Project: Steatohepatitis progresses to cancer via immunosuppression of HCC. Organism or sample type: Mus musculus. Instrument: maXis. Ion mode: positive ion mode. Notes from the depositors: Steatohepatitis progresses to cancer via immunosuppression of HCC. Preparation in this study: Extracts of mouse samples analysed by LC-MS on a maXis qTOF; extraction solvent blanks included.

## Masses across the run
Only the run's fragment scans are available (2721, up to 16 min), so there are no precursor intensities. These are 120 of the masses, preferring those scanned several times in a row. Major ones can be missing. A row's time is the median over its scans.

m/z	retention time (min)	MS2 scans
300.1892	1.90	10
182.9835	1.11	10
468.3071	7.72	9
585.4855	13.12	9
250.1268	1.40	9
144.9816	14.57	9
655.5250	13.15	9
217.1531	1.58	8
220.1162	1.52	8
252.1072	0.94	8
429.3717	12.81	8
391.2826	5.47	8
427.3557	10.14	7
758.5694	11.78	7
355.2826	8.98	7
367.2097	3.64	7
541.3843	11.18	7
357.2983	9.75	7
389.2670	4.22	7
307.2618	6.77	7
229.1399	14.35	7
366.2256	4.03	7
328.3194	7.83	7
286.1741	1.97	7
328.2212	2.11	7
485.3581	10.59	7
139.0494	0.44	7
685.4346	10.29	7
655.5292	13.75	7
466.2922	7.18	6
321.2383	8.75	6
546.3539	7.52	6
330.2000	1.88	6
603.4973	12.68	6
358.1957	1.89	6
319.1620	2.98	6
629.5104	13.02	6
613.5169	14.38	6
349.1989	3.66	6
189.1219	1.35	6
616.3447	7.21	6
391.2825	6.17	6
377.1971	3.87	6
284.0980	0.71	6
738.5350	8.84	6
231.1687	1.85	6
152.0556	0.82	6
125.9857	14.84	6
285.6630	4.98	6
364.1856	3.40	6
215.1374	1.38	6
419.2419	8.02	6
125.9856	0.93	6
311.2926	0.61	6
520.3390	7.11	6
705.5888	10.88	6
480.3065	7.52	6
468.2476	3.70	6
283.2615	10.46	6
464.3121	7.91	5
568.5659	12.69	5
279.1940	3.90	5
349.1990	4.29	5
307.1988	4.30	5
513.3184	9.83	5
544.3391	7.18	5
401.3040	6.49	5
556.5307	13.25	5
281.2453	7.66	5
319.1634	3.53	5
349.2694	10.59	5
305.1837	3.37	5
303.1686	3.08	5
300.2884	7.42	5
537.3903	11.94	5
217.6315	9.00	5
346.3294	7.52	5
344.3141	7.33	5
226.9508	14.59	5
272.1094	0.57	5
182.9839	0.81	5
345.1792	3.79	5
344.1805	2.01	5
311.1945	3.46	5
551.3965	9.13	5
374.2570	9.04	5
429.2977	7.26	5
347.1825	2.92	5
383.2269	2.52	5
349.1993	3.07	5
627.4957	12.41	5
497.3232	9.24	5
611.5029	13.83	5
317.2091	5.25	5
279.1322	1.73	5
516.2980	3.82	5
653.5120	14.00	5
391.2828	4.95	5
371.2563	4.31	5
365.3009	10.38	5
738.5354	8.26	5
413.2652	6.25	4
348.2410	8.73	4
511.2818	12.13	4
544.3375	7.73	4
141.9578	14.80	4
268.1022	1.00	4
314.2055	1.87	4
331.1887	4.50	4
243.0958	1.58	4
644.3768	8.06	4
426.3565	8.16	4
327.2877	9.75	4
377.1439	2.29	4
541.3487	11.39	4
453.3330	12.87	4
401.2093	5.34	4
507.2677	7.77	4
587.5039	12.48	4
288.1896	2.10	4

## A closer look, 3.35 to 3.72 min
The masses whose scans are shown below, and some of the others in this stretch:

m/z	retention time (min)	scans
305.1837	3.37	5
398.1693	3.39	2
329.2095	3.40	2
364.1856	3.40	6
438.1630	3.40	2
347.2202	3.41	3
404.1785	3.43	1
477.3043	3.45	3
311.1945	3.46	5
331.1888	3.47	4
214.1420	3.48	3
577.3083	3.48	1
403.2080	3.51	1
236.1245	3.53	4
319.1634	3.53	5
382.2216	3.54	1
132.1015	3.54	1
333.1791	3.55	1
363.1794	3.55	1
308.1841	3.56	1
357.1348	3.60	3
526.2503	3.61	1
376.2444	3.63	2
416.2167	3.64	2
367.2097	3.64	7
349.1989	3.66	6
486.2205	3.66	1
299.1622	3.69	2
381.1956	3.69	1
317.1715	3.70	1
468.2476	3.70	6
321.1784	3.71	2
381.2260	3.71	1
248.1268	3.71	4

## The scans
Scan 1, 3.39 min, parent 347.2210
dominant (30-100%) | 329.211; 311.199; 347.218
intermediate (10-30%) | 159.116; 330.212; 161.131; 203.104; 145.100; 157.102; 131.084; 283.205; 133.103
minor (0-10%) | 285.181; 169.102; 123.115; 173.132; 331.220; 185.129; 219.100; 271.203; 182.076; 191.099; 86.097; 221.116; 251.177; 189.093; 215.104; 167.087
The ion is C21H31O4+. (p = 1.00).
Structure candidates for C21H32O5 [M+H-H2O]+, most likely first:
Tetrahydrocortisone, CC12CCC(O)CC1CCC1C2C(=O)CC2(C)C1CCC2(O)C(=O)CO (0.17)
Tetrahydroaldosterone, CC12CCC(O)CC1CCC1C2C2CC3(C(O)O2)C(C(=O)CO)CCC13 (0.07)
something else (0.76)
Peak assignments:
347.218 precursor
329.211 C21H29O3+ (loss of H2O)
311.199 C21H27O2+ (loss of 2 H2O)
285.181 C19H25O2+ (loss of C2H6O2)
283.205 C20H27O+ (loss of CH2O2 + H2O)
271.203 C19H27O+ (loss of C2H4O3)
251.177 C19H23+
221.116 C13H17O3+
219.100 C13H15O3+
215.104 C14H15O2+
203.104 C13H15O2+
173.132 C13H17+
169.102 C13H13+
161.131 C12H17+
159.116 C12H15+
145.100 C11H13+
131.084 C10H11+
123.115 C9H15+

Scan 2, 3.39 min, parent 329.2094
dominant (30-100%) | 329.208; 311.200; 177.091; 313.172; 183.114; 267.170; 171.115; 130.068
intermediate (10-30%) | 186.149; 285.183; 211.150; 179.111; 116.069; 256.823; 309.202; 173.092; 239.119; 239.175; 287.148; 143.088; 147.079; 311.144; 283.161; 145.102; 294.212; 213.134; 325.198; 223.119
Tentative composition C21H29O3+. Some main peaks are unassigned, so the spectrum may be mixed.

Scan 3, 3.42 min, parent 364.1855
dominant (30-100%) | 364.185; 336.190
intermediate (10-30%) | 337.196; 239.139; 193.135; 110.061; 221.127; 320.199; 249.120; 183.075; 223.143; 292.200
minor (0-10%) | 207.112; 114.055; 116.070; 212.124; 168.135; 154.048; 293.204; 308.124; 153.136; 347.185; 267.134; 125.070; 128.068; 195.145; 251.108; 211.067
The ion is C18H26N3O5+. (p = 0.92).
Peak assignments:
364.185 precursor
336.190 C17H26N3O4+ (loss of CO)
320.199 C17H26N3O3+ (loss of CO2)
308.124 C14H18N3O5+ (loss of C4H8)
292.200 C16H26N3O2+ (loss of C2O3)
267.134 C13H19N2O4+ (loss of C5H7NO)
251.108 C17H15O2+
249.120 C13H17N2O3+
239.139 C12H19N2O3+
223.143 C12H19N2O2+
221.127 C12H17N2O2+
212.124 C6H18N3O5+
207.112 C11H15N2O2+
183.075 C8H11N2O3+
154.048 C7H8NO3+
153.136 C9H17N2+
128.068 C6H10NO2+
125.070 C6H9N2O+
116.070 C5H10NO2+
114.055 C5H8NO2+
110.061 C6H8NO+

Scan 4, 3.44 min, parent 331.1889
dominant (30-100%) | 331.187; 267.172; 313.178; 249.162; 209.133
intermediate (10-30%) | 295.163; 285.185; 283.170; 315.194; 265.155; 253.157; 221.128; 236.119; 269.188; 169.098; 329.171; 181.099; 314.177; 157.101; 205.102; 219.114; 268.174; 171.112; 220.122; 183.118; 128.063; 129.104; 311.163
The ion is C20H27O4+. (p = 0.98).
Peak assignments:
331.187 precursor
313.178 C20H25O3+ (loss of H2O)
285.185 C19H25O2+ (loss of CH2O2)
283.170 C19H23O2+ (loss of CH4O2)
269.188 C19H25O+ (loss of CH2O3)
267.172 C19H23O+ (loss of CH2O2 + H2O)
265.155 C19H21O+
253.157 C18H21O+ (loss of C2H6O3)
249.162 C19H21+
219.114 C17H15+
209.133 C16H17+
183.118 C14H15+
181.099 C14H13+
157.101 C12H13+

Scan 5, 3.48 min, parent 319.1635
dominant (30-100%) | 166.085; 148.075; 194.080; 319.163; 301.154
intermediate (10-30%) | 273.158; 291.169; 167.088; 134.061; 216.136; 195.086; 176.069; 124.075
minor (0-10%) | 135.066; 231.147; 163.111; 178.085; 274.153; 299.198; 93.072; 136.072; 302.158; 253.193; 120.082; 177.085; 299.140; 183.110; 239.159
Ion C17H23N2O4+, likely [M+H]+ of C17H22N2O4; structure open. (p = 0.88).
Peak assignments:
319.163 precursor
301.154 C17H21N2O3+ (loss of H2O)
291.169 C16H23N2O3+ (loss of CO)
273.158 C16H21N2O2+ (loss of CH2O2)
231.147 C14H19N2O+ (loss of C3H4O3)
216.136 C14H18NO+
194.080 C10H12NO3+
183.110 C9H15N2O2+
178.085 C10H12NO2+
177.085 C6H13N2O4+
176.069 C10H10NO2+
166.085 C9H12NO2+
163.111 C11H15O+
148.075 C9H10NO+
135.066 C5H11O4+
124.075 C7H10NO+

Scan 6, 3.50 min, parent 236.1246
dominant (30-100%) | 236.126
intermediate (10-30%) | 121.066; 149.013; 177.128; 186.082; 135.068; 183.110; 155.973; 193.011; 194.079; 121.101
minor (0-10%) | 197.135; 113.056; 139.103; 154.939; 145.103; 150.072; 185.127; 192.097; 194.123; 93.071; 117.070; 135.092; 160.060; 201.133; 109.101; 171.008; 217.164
Tentative composition C11H19NNaO3+. Another ion of the same compound would help confirm this.

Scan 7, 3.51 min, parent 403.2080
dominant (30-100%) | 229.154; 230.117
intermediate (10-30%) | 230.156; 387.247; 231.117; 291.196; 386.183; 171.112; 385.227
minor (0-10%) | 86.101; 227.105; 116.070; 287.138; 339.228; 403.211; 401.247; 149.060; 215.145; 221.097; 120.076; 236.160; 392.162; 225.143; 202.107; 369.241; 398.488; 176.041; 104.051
Precursor loses NH3 to 386.183. Small ions: 116.070 C5H10NO2+. Formula: undetermined. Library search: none.

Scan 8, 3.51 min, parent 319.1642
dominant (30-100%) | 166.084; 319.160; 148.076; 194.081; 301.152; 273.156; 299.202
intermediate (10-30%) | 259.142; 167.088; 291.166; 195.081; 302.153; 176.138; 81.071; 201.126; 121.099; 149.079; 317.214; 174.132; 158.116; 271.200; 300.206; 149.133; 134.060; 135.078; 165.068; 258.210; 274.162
Ion C17H23N2O4+, likely [M+H]+ of C17H22N2O4; structure open. (p = 0.88).
Peak assignments:
319.160 precursor
301.152 C17H21N2O3+ (loss of H2O)
291.166 C16H23N2O3+ (loss of CO)
273.156 C16H21N2O2+ (loss of CH2O2)
259.142 C15H19N2O2+ (loss of C2H4O2)
201.126 C14H17O+
195.081 C14H11O+
194.081 C10H12NO3+
166.084 C9H12NO2+
165.068 C13H9+
158.116 C8H16NO2+
149.133 C11H17+
148.076 C9H10NO+
135.078 C9H11O+
134.060 C8H8NO+
121.099 C9H13+
81.071 C6H9+

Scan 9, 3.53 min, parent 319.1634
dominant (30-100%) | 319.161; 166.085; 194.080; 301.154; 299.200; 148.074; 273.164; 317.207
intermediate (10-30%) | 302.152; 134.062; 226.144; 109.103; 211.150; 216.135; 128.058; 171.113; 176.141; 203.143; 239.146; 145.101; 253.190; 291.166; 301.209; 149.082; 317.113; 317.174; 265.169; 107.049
Tentative composition C17H23N2O4+. (p = 0.57).
Structure candidates for C17H22N2O4 [M+H]+, most likely first:
CCc1c(Cc2[nH]c(C(=O)O)c(C)c2CC)[nH]c(C(=O)O)c1C (0.21)
something else (0.79)
Peak assignments:
319.161 precursor
301.154 C17H21N2O3+ (loss of H2O)
291.166 C16H23N2O3+ (loss of CO)
226.144 C12H20NO3+ (loss of C5H3NO)
216.135 C14H18NO+
203.143 C14H19O+
194.080 C10H12NO3+
176.141 C12H18N+
171.113 C8H15N2O2+
166.085 C9H12NO2+
148.074 C9H10NO+
145.101 C11H13+
107.049 C7H7O+

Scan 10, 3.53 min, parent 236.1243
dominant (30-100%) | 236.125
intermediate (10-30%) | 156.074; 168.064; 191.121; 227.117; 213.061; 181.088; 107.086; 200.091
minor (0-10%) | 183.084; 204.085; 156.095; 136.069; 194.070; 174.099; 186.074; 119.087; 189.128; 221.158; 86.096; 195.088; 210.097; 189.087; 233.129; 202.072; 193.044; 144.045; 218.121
Tentative composition C11H19NNaO3+. Another ion of the same compound would help confirm this.

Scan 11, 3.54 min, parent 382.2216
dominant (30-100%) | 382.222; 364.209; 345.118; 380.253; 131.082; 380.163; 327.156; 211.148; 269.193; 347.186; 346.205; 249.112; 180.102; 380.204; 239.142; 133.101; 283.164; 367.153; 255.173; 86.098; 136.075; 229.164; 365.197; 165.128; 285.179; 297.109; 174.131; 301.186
Precursor loses NH3 to 365.197, H2O to 364.209, H2O + NH3 to 347.186. Formula: undetermined. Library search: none.

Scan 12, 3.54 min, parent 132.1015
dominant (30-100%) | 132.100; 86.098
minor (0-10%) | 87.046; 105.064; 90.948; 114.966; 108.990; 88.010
Ion C6H14NO2+, likely [M+H]+ of C6H13NO2; structure open. (p = 0.99).
Structure candidates for C6H13NO2 [M+H]+, most likely first:
Isoleucine, CCC(C)C(N)C(=O)O (0.10)
Leucine, CC(C)CC(N)C(=O)O (0.03)
butylaminomethyl formate, CCCCNCOC=O (0.03)
something else (0.84)
Peak assignments:
132.100 precursor
86.098 C5H12N+ (loss of CH2O2)

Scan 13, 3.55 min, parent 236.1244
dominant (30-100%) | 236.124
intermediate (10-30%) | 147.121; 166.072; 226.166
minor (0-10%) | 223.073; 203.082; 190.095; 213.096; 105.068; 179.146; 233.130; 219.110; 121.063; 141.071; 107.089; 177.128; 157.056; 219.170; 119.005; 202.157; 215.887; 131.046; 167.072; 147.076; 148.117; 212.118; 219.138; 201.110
Tentative composition C11H19NNaO3+. Another ion of the same compound would help confirm this.

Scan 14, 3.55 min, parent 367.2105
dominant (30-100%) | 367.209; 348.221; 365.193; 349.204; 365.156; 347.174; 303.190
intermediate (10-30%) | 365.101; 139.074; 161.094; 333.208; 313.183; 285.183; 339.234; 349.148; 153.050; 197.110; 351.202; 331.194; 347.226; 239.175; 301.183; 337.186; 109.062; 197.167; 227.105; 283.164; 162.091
Tentative composition C20H31O6+. Some main peaks are unassigned, so the spectrum may be mixed.

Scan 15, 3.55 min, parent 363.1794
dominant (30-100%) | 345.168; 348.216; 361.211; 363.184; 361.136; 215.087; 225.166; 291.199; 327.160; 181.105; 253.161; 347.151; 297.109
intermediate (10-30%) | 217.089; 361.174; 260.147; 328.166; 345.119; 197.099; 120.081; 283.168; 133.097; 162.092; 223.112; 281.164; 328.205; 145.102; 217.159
Precursor loses H2O to 345.168, 2 H2O to 327.160. Formula: undetermined. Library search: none.

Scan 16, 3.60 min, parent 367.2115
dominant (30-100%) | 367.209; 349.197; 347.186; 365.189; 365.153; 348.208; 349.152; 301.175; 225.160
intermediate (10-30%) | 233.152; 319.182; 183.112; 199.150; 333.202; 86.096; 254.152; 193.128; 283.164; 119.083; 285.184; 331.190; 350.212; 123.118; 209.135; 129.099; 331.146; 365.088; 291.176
Precursor loses 2 H2O to 331.190. Small ions: 123.118 C9H15+, 86.096 C5H12N+. Commonly read as 86.096 (leucine or isoleucine immonium), though other structures fit. Formula: undetermined. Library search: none.

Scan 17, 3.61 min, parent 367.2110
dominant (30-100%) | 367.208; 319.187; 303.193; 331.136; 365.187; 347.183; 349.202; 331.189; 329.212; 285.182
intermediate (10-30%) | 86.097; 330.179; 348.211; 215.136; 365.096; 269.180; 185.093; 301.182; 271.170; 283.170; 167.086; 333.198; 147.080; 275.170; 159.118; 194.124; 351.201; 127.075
Precursor loses H2O to 349.202, 2 H2O to 331.189, CH2O2 + H2O to 303.193. Small ions: 86.097 C5H12N+. Commonly read as 86.097 (leucine or isoleucine immonium), though other structures fit. Formula: undetermined. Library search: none.

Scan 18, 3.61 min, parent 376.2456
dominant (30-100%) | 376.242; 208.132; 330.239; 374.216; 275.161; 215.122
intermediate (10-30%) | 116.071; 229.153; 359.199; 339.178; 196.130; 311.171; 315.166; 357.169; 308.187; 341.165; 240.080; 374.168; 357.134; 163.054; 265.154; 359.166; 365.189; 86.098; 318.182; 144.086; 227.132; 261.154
Tentative composition C22H34NO4+.

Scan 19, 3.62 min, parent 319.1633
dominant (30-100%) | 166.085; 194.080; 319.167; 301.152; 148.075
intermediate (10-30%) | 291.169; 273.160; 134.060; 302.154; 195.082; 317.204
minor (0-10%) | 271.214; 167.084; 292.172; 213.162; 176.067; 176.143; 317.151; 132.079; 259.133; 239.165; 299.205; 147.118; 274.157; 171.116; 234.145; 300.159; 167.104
Ion C17H23N2O4+, likely [M+H]+ of C17H22N2O4; structure open. (p = 0.91).
Peak assignments:
319.167 precursor
301.152 C17H21N2O3+ (loss of H2O)
291.169 C16H23N2O3+ (loss of CO)
273.160 C16H21N2O2+ (loss of CH2O2)
259.133 C16H19O3+ (loss of CH4N2O)
213.162 C16H21+
194.080 C10H12NO3+
176.143 C12H18N+
171.116 C13H15+
167.104 C10H15O2+
167.084 C13H11+
166.085 C9H12NO2+
148.075 C9H10NO+
147.118 C11H15+
134.060 C8H8NO+
132.079 C9H10N+

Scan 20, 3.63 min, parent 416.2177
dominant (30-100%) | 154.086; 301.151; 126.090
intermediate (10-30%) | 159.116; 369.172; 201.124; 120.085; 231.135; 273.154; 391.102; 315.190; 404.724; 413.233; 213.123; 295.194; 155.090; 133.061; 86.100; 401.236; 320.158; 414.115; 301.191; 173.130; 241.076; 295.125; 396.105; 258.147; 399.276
Ion C22H30N3O5+, likely [M+H]+ of C22H29N3O5; structure open. A better scan would help confirm this. (p = 0.72).
Peak assignments:
320.158 C16H22N3O4+ (loss of C6H8O)
301.191 C18H25N2O2+
301.151 C17H21N2O3+
295.125 C14H19N2O5+
258.147 C16H20NO2+
213.123 C10H17N2O3+
173.130 C8H17N2O2+
159.116 C12H15+
154.086 C8H12NO2+
133.061 C4H9N2O3+
126.090 C7H12NO+

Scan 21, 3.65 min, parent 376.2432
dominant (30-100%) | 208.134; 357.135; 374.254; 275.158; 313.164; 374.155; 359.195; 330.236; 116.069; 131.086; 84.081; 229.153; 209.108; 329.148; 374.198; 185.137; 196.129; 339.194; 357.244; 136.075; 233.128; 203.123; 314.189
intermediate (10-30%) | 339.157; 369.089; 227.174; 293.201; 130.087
Precursor loses CH2O2 to 330.236. Small ions: 116.069 C5H10NO2+, 84.081 C5H10N+. Commonly read as 84.081 (lysine or pipecolate immonium), though other structures fit. Formula: undetermined. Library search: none.

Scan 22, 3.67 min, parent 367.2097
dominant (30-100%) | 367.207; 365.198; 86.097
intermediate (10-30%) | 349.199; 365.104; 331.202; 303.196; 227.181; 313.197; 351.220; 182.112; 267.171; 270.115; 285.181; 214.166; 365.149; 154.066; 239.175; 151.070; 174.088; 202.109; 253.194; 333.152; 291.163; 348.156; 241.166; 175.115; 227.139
Precursor loses H2O to 349.199, CH2O2 + H2O to 303.196. Small ions: 86.097 C5H12N+. Commonly read as 86.097 (leucine or isoleucine immonium), though other structures fit. Candidate ion formulas, none certain: C21H27N4O2+ 0.11. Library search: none.

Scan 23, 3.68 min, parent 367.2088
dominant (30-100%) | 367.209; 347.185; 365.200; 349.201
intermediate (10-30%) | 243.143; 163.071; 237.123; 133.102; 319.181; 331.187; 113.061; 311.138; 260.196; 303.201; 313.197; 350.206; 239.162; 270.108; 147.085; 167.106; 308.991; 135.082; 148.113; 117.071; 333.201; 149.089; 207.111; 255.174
Tentative composition C20H31O6+. A better scan would help confirm this.

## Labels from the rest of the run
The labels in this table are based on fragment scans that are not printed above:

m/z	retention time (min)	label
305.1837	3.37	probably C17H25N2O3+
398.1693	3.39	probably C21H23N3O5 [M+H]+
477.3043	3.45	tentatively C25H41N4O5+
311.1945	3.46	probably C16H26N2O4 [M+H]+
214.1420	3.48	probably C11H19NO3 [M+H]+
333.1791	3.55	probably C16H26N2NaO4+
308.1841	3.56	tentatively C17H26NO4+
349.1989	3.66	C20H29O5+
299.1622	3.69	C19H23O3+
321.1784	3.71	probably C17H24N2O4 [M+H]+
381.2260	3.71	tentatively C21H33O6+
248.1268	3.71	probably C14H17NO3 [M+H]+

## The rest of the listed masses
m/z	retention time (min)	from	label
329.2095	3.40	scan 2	tentatively C21H29O3+ (the spectrum may be mixed)
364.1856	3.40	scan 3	C18H26N3O5+
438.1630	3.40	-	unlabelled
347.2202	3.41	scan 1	C21H31O4+
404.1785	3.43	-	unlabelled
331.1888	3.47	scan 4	C20H27O4+
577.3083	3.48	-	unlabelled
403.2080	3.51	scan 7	unlabelled
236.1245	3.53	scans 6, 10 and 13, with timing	probably [M+Na]+ of the molecule that gives 214.1420 (C11H19NO3)
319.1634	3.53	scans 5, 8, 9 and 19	probably C17H22N2O4 [M+H]+
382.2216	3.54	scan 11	unlabelled
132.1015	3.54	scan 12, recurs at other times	probably C6H13NO2 [M+H]+ (perhaps background, or a peak's tail)
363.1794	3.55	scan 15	unlabelled
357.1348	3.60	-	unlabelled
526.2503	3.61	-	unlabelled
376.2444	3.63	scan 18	tentatively C22H34NO4+
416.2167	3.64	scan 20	probably C22H29N3O5 [M+H]+
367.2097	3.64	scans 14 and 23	tentatively C20H31O6+ (the spectrum may be mixed)
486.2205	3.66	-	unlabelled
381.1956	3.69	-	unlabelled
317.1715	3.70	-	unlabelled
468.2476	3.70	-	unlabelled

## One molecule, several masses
- At 3.48 min, 2 masses probably come from one molecule, C11H19NO3: 214.1420 [M+H]+ and 236.1245 [M+Na]+.